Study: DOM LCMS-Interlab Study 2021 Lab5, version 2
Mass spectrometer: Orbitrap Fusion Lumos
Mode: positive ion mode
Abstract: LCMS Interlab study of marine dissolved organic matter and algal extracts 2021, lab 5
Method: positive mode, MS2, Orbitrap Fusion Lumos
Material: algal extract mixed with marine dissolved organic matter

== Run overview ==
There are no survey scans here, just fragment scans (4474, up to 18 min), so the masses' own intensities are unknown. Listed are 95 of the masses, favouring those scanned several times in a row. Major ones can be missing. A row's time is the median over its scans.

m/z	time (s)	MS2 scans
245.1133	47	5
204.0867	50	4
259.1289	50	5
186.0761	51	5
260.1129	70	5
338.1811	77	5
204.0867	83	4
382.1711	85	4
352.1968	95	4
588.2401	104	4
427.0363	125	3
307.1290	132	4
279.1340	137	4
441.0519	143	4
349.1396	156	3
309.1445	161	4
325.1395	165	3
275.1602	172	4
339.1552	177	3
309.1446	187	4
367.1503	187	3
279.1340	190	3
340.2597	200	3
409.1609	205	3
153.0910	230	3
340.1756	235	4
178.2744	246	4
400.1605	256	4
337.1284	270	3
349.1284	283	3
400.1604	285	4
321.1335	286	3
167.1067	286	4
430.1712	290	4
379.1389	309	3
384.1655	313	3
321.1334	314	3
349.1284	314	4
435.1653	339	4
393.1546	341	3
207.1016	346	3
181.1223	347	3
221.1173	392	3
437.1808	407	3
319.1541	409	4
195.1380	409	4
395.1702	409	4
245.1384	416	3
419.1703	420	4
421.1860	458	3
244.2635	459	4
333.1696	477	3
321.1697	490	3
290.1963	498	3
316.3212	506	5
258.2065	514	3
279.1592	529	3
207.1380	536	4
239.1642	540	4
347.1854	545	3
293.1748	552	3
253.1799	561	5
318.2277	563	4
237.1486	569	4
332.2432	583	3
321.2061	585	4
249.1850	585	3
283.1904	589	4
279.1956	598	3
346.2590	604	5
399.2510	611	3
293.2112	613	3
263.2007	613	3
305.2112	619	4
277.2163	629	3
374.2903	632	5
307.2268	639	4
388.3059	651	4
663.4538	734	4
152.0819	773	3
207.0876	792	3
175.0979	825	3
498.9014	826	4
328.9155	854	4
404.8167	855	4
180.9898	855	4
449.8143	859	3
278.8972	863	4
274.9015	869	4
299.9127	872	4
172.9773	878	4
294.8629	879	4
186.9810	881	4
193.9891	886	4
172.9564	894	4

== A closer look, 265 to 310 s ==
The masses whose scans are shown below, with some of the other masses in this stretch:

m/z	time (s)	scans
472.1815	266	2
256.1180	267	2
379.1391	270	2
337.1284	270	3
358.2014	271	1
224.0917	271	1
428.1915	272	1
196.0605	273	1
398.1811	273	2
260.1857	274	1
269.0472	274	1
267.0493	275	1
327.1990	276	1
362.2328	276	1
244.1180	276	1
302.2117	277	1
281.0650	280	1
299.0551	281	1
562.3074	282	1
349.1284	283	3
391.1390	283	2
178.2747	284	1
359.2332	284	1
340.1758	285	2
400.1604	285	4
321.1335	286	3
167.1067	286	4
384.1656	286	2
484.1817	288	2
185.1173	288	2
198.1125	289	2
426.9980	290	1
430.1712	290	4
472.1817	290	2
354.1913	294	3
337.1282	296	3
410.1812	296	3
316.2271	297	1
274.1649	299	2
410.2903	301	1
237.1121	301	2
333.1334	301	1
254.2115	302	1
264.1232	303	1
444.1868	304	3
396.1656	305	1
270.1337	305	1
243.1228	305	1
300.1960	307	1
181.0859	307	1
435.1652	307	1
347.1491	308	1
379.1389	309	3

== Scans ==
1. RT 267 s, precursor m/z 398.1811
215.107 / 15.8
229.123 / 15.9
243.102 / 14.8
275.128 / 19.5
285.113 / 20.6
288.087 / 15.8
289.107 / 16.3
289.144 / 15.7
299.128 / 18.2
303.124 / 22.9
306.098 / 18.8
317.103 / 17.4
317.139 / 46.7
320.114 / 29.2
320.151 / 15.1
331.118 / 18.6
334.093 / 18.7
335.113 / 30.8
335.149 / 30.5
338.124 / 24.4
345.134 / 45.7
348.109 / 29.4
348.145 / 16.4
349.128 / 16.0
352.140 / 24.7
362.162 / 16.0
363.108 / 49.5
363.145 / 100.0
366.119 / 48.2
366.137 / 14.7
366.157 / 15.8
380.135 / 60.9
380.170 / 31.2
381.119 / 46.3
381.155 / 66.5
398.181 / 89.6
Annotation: Ion formula C19H28NO8+; adduct and structure open.

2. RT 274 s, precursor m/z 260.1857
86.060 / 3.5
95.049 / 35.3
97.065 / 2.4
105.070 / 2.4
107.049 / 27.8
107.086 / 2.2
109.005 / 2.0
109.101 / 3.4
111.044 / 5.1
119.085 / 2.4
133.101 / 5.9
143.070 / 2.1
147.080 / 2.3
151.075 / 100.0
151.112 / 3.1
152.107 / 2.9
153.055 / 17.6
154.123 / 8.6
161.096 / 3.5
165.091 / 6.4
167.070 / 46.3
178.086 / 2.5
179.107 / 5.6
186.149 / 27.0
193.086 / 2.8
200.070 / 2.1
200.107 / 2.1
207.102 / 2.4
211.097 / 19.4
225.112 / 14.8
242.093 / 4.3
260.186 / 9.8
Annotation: Tentative composition C13H26NO4+. Much of the strong signal is not assigned to this ion.

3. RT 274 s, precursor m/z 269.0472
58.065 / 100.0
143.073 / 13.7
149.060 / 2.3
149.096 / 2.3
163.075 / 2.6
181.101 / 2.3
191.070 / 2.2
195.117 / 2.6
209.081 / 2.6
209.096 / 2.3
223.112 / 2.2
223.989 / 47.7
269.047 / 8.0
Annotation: Mass differences fit C2H7N to 223.989. Low-mass fragments fit 58.065 C3H8N+. Ranked ion formulas (unconfirmed): C15H10ClN2O+, score 0.25. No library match.

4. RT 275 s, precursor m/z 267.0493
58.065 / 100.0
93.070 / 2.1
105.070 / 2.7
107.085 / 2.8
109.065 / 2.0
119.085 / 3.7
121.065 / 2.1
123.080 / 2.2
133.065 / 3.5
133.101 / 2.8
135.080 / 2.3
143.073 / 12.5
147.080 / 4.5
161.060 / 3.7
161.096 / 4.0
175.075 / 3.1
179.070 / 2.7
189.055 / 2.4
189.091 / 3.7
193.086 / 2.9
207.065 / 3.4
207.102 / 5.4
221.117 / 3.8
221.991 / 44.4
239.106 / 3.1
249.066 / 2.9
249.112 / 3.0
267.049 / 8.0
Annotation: [M+H]+ of C12H15BrN2; a weak lead is 5-Bromo-DMT, CN(C)CCc1c[nH]c2ccc(Br)cc12 or something close to it. Likely class: Indoles and derivatives.
Peak assignments:
m/z 58.065 C3H8N+
m/z 143.073 C10H9N+•
m/z 221.991 C10H9BrN+ (C2H7N lost)
m/z 267.049 precursor
Structure candidates for C12H15BrN2 [M+H]+, most likely first:
5-Bromo-DMT, CN(C)CCc1c[nH]c2ccc(Br)cc12 (0.35)
2-(6-bromo-1H-indol-3-yl)-N,N-dimethylethanamine, CN(C)CCc1c[nH]c2cc(Br)ccc12 (0.05)
not listed (0.60)

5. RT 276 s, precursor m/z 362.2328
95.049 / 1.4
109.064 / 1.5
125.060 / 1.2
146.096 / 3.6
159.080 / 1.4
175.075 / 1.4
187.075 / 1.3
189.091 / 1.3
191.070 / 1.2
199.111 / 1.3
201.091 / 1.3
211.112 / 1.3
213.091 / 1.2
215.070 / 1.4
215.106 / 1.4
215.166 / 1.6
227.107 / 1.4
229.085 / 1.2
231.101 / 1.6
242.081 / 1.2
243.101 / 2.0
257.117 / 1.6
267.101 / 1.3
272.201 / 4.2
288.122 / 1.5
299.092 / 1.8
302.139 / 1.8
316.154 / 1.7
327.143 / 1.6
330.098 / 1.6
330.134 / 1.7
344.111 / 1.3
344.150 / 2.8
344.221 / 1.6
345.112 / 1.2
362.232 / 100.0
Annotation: Tentative composition C21H32NO4+. This scan alone may not settle the call.

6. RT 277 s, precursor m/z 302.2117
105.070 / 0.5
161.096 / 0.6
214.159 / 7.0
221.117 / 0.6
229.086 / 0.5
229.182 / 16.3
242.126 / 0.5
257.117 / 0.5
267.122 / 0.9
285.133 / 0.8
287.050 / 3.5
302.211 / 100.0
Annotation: Ranked ion formulas (unconfirmed): C19H28NO2+, score 0.78. Top candidate: [M+H]+ of C19H27NO2. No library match.

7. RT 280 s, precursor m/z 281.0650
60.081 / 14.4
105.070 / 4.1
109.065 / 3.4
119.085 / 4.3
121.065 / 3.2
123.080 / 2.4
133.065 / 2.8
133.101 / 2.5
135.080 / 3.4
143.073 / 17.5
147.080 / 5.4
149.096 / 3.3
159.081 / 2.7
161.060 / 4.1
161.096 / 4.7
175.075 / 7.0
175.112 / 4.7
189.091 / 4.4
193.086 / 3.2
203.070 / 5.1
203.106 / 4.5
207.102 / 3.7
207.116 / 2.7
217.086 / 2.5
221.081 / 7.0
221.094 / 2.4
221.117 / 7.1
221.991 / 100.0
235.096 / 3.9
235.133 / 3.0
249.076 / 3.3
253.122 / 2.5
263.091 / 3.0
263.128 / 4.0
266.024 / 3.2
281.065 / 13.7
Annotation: Likely formula C13H18BrN2 ([M]+, ion C13H18BrN2+).
Peak assignments:
m/z 60.081 C3H10N+
m/z 105.070 C8H9+
m/z 119.085 C9H11+
m/z 143.073 C10H9N+•
m/z 221.991 C10H9BrN+ (C3H9N lost)
m/z 281.065 precursor
Structure candidates for C13H18BrN2 [M]+, most likely first:
2-(5-bromo-1H-indol-3-yl)ethyl-trimethylazanium, C[N+](C)(C)CCc1c[nH]c2ccc(Br)cc12 (0.16)
C[N+](C)(C)CCc1c[nH]c2cc(Br)ccc12 (in silico) (0.05)
not listed (0.79)

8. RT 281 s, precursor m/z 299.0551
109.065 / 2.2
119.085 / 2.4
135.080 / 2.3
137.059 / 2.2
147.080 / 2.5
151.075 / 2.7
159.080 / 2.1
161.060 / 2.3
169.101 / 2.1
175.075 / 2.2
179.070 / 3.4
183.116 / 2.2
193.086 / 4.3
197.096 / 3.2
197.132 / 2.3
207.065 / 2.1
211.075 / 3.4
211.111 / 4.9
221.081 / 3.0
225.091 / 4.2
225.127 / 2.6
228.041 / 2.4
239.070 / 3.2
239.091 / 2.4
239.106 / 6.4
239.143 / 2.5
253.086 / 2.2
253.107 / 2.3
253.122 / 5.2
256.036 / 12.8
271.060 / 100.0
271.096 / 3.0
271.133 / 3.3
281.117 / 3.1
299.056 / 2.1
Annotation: Likely formula C16H10O6 ([M+H]+, ion C16H11O6+).
Peak assignments:
m/z 256.036 C14H8O5+•
m/z 271.060 C15H11O5+ (CO lost)
m/z 299.056 precursor

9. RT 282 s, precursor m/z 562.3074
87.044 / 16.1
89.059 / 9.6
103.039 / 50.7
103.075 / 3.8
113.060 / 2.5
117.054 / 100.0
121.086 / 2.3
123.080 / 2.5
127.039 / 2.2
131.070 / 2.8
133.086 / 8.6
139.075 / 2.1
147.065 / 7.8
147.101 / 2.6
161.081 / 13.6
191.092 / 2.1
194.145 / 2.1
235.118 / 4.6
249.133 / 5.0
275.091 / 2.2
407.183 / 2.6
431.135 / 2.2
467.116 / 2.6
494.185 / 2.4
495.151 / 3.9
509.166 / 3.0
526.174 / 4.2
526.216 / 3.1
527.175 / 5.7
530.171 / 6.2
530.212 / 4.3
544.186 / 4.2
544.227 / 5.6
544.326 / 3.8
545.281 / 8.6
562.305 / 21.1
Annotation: Tentatively COC(=O)COCCOCCOCCOCCOCCOCCOCCOCCOCCOCC(=O)O (C23H44O14, [M+NH4]+). Likely class: Carboxylic acids and derivatives.
Peak assignments:
m/z 87.044 C4H7O2+
m/z 89.059 C4H9O2+
m/z 103.039 C4H7O3+
m/z 117.054 C5H9O3+
m/z 133.086 C6H13O3+
m/z 147.065 C6H11O4+
m/z 161.081 C7H13O4+
m/z 235.118 C10H19O6+
m/z 249.133 C11H21O6+
m/z 545.281 C23H45O14+ (NH3 lost)
m/z 562.305 precursor
Structure candidates for C23H44O14 [M+NH4]+, most likely first:
COC(=O)COCCOCCOCCOCCOCCOCCOCCOCCOCCOCC(=O)O (0.60)
not listed (0.40)

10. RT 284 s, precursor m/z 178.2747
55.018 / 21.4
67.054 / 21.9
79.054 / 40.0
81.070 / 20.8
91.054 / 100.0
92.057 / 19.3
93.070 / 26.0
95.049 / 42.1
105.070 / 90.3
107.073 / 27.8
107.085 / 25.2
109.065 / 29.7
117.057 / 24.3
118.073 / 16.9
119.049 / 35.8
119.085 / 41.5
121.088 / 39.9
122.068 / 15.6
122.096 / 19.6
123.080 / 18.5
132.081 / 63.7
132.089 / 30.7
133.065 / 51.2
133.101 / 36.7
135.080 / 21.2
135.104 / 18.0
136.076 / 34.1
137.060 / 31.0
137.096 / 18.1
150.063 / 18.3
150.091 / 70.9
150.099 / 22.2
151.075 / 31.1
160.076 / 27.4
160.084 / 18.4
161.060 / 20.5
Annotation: Formula: undetermined. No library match.

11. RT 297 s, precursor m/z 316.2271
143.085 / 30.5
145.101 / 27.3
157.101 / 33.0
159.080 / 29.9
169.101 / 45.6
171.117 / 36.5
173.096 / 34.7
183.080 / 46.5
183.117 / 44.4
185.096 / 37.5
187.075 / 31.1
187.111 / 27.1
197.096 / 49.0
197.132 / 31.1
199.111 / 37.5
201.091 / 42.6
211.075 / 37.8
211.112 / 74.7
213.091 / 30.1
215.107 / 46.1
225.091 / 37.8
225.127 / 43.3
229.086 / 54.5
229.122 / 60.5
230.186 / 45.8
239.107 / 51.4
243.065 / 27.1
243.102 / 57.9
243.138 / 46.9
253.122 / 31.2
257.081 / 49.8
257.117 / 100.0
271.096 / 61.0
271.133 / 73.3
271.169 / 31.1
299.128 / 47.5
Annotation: Mass differences fit C2H7N to 271.169. Low-mass fragments fit 171.117 C13H15+, 169.101 C13H13+, 157.101 C12H13+, 145.101 C11H13+, 143.085 C11H11+. Formula: undetermined. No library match.

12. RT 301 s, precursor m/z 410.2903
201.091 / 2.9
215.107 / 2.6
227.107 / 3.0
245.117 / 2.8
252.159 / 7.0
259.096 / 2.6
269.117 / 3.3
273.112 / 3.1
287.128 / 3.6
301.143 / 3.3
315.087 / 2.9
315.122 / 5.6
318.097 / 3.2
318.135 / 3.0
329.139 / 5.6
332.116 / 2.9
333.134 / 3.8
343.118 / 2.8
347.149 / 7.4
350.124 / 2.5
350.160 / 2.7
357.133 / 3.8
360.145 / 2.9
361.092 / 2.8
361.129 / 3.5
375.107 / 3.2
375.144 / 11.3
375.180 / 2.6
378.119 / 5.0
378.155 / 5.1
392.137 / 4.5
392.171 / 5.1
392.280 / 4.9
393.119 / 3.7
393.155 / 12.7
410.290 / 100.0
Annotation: Tentative composition C23H40NO5+.

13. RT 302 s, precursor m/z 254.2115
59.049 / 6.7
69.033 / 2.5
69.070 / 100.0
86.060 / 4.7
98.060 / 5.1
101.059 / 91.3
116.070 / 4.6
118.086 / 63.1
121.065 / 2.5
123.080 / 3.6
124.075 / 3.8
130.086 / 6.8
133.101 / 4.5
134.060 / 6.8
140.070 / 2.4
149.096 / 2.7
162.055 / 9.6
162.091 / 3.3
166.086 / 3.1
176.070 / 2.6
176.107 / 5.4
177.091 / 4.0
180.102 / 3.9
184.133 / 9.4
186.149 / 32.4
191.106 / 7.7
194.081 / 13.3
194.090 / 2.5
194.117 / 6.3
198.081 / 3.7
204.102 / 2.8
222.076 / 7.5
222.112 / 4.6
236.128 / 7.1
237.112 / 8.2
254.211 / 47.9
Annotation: Ion formula C15H28NO2+; adduct and structure open. This scan alone may not settle the call.
Peak assignments:
m/z 59.049 C3H7O+
m/z 69.070 C5H9+
m/z 86.060 C4H8NO+
m/z 98.060 C5H8NO+
m/z 101.059 C5H9O2+
m/z 116.070 C5H10NO2+
m/z 118.086 C5H12NO2+
m/z 130.086 C6H12NO2+
m/z 133.101 C10H13+
m/z 184.133 C10H18NO2+ (C5H10 lost)
m/z 186.149 C10H20NO2+ (C5H8 lost)
m/z 254.211 precursor

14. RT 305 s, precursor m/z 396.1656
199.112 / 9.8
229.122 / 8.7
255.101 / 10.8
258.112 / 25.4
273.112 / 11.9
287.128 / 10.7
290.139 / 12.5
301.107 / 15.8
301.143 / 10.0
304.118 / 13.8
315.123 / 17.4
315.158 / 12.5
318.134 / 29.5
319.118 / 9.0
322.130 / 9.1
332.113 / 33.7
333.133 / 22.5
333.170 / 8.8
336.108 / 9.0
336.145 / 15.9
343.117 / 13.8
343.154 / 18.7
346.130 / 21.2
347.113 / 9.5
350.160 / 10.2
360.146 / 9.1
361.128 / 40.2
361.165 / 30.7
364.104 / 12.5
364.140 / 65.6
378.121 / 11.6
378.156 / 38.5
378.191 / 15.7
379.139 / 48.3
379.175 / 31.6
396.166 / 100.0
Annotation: Ion formula C19H26NO8+; adduct and structure open.
Peak assignments:
m/z 199.112 C14H15O+
m/z 229.122 C15H17O2+
m/z 255.101 C16H15O3+
m/z 258.112 C15H16NO3+
m/z 273.112 C16H17O4+
m/z 287.128 C17H19O4+
m/z 290.139 C16H20NO4+
m/z 301.107 C17H17O5+
m/z 301.143 C18H21O4+ (CH5NO4 lost)
m/z 304.118 C16H18NO5+ (C3H8O3 lost)
m/z 315.123 C18H19O5+
m/z 318.134 C17H20NO5+ (C2H6O3 lost)
m/z 319.118 C17H19O6+ (C2H7NO2 lost)
m/z 332.113 C17H18NO6+
m/z 333.133 C18H21O6+ (CH5NO2 lost)
m/z 336.145 C17H22NO6+ (C2H4O2 lost)
m/z 343.117 C19H19O6+ (2 H2O + NH3 lost)
m/z 347.113 C18H19O7+
m/z 350.160 C18H24NO6+ (CH2O2 lost)
m/z 361.128 C19H21O7+ (H2O + NH3 lost)
m/z 364.140 C18H22NO7+ (CH4O lost)
m/z 379.139 C19H23O8+ (NH3 lost)
m/z 396.166 precursor

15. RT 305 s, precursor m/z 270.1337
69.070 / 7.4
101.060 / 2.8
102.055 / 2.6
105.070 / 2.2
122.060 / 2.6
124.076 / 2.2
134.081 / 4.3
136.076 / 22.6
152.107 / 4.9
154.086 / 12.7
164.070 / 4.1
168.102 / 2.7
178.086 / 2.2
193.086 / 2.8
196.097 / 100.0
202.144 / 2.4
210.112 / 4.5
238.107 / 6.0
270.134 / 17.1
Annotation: Ion formula C13H20NO5+; adduct and structure open.
Peak assignments:
m/z 69.070 C5H9+
m/z 134.081 C5H12NO3+
m/z 136.076 C8H10NO+
m/z 152.107 C9H14NO+
m/z 154.086 C8H12NO2+
m/z 164.070 C9H10NO2+
m/z 196.097 C10H14NO3+ (C3H6O2 lost)
m/z 210.112 C11H16NO3+ (C2H4O2 lost)
m/z 238.107 C12H16NO4+ (CH4O lost)
m/z 270.134 precursor

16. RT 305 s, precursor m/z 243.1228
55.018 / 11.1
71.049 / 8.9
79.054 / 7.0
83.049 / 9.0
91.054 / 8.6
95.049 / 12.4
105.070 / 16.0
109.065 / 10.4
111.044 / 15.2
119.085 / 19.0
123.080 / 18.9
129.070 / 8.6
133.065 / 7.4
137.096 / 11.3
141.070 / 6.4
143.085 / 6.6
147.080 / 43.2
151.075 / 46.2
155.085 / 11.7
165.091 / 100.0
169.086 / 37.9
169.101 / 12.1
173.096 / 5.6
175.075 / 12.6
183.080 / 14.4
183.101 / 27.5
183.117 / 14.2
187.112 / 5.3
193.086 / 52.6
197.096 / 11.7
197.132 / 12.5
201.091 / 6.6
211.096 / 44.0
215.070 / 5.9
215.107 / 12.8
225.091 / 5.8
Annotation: Likely formula C12H18O5 ([M+H]+, ion C12H19O5+).
Peak assignments:
m/z 55.018 C3H3O+
m/z 71.049 C4H7O+
m/z 79.054 C6H7+
m/z 83.049 C5H7O+
m/z 91.054 C7H7+
m/z 95.049 C6H7O+
m/z 105.070 C8H9+
m/z 109.065 C7H9O+
m/z 111.044 C6H7O2+
m/z 119.085 C9H11+
m/z 123.080 C8H11O+
m/z 129.070 C10H9+
m/z 133.065 C9H9O+
m/z 137.096 C9H13O+
m/z 141.070 C11H9+
m/z 143.085 C11H11+
m/z 147.080 C10H11O+
m/z 151.075 C9H11O2+ (C3H8O3 lost)
m/z 165.091 C10H13O2+ (C2H6O3 lost)
m/z 169.086 C9H13O3+ (C3H6O2 lost)
m/z 175.075 C11H11O2+
m/z 183.101 C10H15O3+ (C2H4O2 lost)
m/z 193.086 C11H13O3+
m/z 211.096 C11H15O4+ (CH4O lost)

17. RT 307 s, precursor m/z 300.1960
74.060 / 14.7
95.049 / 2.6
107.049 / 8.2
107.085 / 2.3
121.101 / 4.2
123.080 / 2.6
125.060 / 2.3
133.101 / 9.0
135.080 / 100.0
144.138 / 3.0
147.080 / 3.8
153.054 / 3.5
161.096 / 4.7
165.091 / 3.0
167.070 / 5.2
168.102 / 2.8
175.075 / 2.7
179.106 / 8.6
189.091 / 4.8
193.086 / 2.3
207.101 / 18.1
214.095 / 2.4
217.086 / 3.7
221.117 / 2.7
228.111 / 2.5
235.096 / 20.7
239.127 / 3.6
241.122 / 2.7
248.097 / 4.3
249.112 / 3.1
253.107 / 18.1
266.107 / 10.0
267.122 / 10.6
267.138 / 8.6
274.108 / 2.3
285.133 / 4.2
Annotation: Likely formula C19H25NO2 ([M+H]+, ion C19H26NO2+).
Peak assignments:
m/z 74.060 C3H8NO+
m/z 107.049 C7H7O+
m/z 121.101 C9H13+
m/z 133.101 C10H13+
m/z 135.080 C9H11O+
m/z 161.096 C11H13O+
m/z 179.106 C11H15O2+
m/z 189.091 C12H13O2+

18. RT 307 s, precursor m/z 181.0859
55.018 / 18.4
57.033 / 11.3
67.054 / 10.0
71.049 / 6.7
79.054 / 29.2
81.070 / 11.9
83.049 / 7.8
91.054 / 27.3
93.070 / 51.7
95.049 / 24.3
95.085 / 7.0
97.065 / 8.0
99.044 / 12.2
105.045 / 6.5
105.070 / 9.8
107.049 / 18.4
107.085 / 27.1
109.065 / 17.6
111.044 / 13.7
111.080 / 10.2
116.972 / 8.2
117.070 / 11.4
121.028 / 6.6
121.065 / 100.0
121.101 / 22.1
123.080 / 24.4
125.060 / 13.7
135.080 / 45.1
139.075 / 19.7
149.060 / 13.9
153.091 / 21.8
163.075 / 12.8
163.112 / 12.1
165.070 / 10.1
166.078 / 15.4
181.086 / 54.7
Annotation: Ion formula C10H13O3+; adduct and structure open.
Peak assignments:
m/z 55.018 C3H3O+
m/z 57.033 C3H5O+
m/z 67.054 C5H7+
m/z 71.049 C4H7O+
m/z 79.054 C6H7+
m/z 81.070 C6H9+
m/z 83.049 C5H7O+ (C5H6O2 lost)
m/z 91.054 C7H7+ (C3H6O3 lost)
m/z 93.070 C7H9+ (C3H4O3 lost)
m/z 95.049 C6H7O+ (C4H6O2 lost)
m/z 95.085 C7H11+ (C3H2O3 lost)
m/z 97.065 C6H9O+ (C4H4O2 lost)
m/z 99.044 C5H7O2+ (C5H6O lost)
m/z 105.070 C8H9+ (C2H4O3 lost)
m/z 107.049 C7H7O+ (C3H6O2 lost)
m/z 107.085 C8H11+ (C2H2O3 lost)
m/z 109.065 C7H9O+ (C3H4O2 lost)
m/z 111.044 C6H7O2+ (C4H6O lost)
m/z 111.080 C7H11O+ (C3H2O2 lost)
m/z 117.070 C9H9+ (CH2O2 + H2O lost)
m/z 121.028 C7H5O2+ (C3H8O lost)
m/z 121.065 C8H9O+ (C2H4O2 lost)
m/z 123.080 C8H11O+ (C2H2O2 lost)
m/z 125.060 C7H9O2+ (C3H4O lost)
m/z 135.080 C9H11O+ (CH2O2 lost)
m/z 139.075 C8H11O2+ (C2H2O lost)
m/z 149.060 C9H9O2+ (CH4O lost)
m/z 153.091 C9H13O2+ (CO lost)
m/z 163.075 C10H11O2+ (H2O lost)
m/z 181.086 precursor

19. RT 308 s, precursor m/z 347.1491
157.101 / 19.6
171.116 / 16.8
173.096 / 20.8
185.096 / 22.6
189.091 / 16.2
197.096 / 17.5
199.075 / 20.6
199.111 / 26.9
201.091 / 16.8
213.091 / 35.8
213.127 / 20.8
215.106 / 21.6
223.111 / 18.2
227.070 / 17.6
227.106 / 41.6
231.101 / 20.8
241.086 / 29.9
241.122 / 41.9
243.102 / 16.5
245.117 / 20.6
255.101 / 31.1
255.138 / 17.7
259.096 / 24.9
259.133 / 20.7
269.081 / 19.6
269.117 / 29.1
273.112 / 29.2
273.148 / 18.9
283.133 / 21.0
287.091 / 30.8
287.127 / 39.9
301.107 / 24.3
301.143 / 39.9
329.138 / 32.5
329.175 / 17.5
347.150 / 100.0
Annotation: Ion formula C19H23O6+; adduct and structure open.
Peak assignments:
m/z 157.101 C12H13+
m/z 171.116 C13H15+
m/z 173.096 C12H13O+
m/z 185.096 C13H13O+
m/z 189.091 C12H13O2+
m/z 197.096 C14H13O+
m/z 199.075 C13H11O2+
m/z 199.111 C14H15O+
m/z 201.091 C13H13O2+
m/z 213.091 C14H13O2+
m/z 213.127 C15H17O+
m/z 215.106 C14H15O2+
m/z 223.111 C16H15O+
m/z 227.070 C14H11O3+
m/z 227.106 C15H15O2+
m/z 231.101 C14H15O3+
m/z 241.086 C15H13O3+
m/z 241.122 C16H17O2+
m/z 243.102 C15H15O3+
m/z 245.117 C15H17O3+
m/z 255.101 C16H15O3+ (C3H8O3 lost)
m/z 255.138 C17H19O2+ (C2H4O4 lost)
m/z 259.096 C15H15O4+ (C4H8O2 lost)
m/z 259.133 C16H19O3+ (C3H4O3 lost)
m/z 269.081 C16H13O4+
m/z 269.117 C17H17O3+ (C2H6O3 lost)
m/z 273.112 C16H17O4+ (C3H6O2 lost)
m/z 273.148 C17H21O3+ (C2H2O3 lost)
m/z 283.133 C18H19O3+ (CH2O2 + H2O lost)
m/z 287.091 C16H15O5+ (C3H8O lost)
m/z 287.127 C17H19O4+ (C2H4O2 lost)
m/z 301.107 C17H17O5+ (C2H6O lost)
m/z 301.143 C18H21O4+ (CH2O2 lost)
m/z 329.138 C19H21O5+ (H2O lost)
m/z 347.150 precursor

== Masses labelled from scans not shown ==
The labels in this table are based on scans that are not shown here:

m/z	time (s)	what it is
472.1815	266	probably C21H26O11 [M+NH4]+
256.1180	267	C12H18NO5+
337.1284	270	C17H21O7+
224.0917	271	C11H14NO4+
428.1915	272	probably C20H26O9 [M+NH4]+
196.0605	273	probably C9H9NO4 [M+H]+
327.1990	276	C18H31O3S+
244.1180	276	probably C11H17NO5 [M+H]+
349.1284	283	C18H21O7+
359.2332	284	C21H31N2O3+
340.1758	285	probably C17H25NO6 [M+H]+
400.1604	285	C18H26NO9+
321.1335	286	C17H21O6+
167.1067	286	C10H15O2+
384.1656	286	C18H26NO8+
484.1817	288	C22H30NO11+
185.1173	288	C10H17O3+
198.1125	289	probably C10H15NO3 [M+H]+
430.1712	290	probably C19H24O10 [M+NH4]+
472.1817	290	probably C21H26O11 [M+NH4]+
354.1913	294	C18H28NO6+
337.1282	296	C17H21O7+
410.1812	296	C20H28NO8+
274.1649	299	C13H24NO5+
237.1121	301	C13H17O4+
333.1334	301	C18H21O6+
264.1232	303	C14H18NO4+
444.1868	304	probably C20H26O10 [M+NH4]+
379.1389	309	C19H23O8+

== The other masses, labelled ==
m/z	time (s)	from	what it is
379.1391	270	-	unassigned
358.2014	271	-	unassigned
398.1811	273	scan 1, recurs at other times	probably C19H28NO8+ (perhaps background, or a peak's tail)
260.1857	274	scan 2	tentatively C13H26NO4+ (the spectrum may be mixed)
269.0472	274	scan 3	unassigned
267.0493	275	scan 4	tentatively 5-Bromo-DMT or an isomer, C12H15BrN2 [M+H]+
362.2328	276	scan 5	tentatively C21H32NO4+
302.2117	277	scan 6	unassigned
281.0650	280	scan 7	probably C13H18BrN2 [M]+
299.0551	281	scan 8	probably C16H10O6 [M+H]+
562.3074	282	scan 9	tentatively COC(=O)COCCOCCOCCOCCOCCOCCOCCOCCOCCOCC(=O)O, C23H44O14 [M+NH4]+, usually a lab contaminant
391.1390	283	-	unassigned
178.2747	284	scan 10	unassigned
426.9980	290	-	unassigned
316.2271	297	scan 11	unassigned
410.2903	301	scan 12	tentatively C23H40NO5+
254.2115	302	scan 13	probably C15H28NO2+
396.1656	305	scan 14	C19H26NO8+
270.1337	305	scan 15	C13H20NO5+
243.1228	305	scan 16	probably C12H18O5 [M+H]+
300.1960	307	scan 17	probably C19H25NO2 [M+H]+
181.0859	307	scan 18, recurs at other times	C10H13O3+ (perhaps background, or a peak's tail)
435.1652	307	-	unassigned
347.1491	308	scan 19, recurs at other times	C19H23O6+ (perhaps background, or a peak's tail)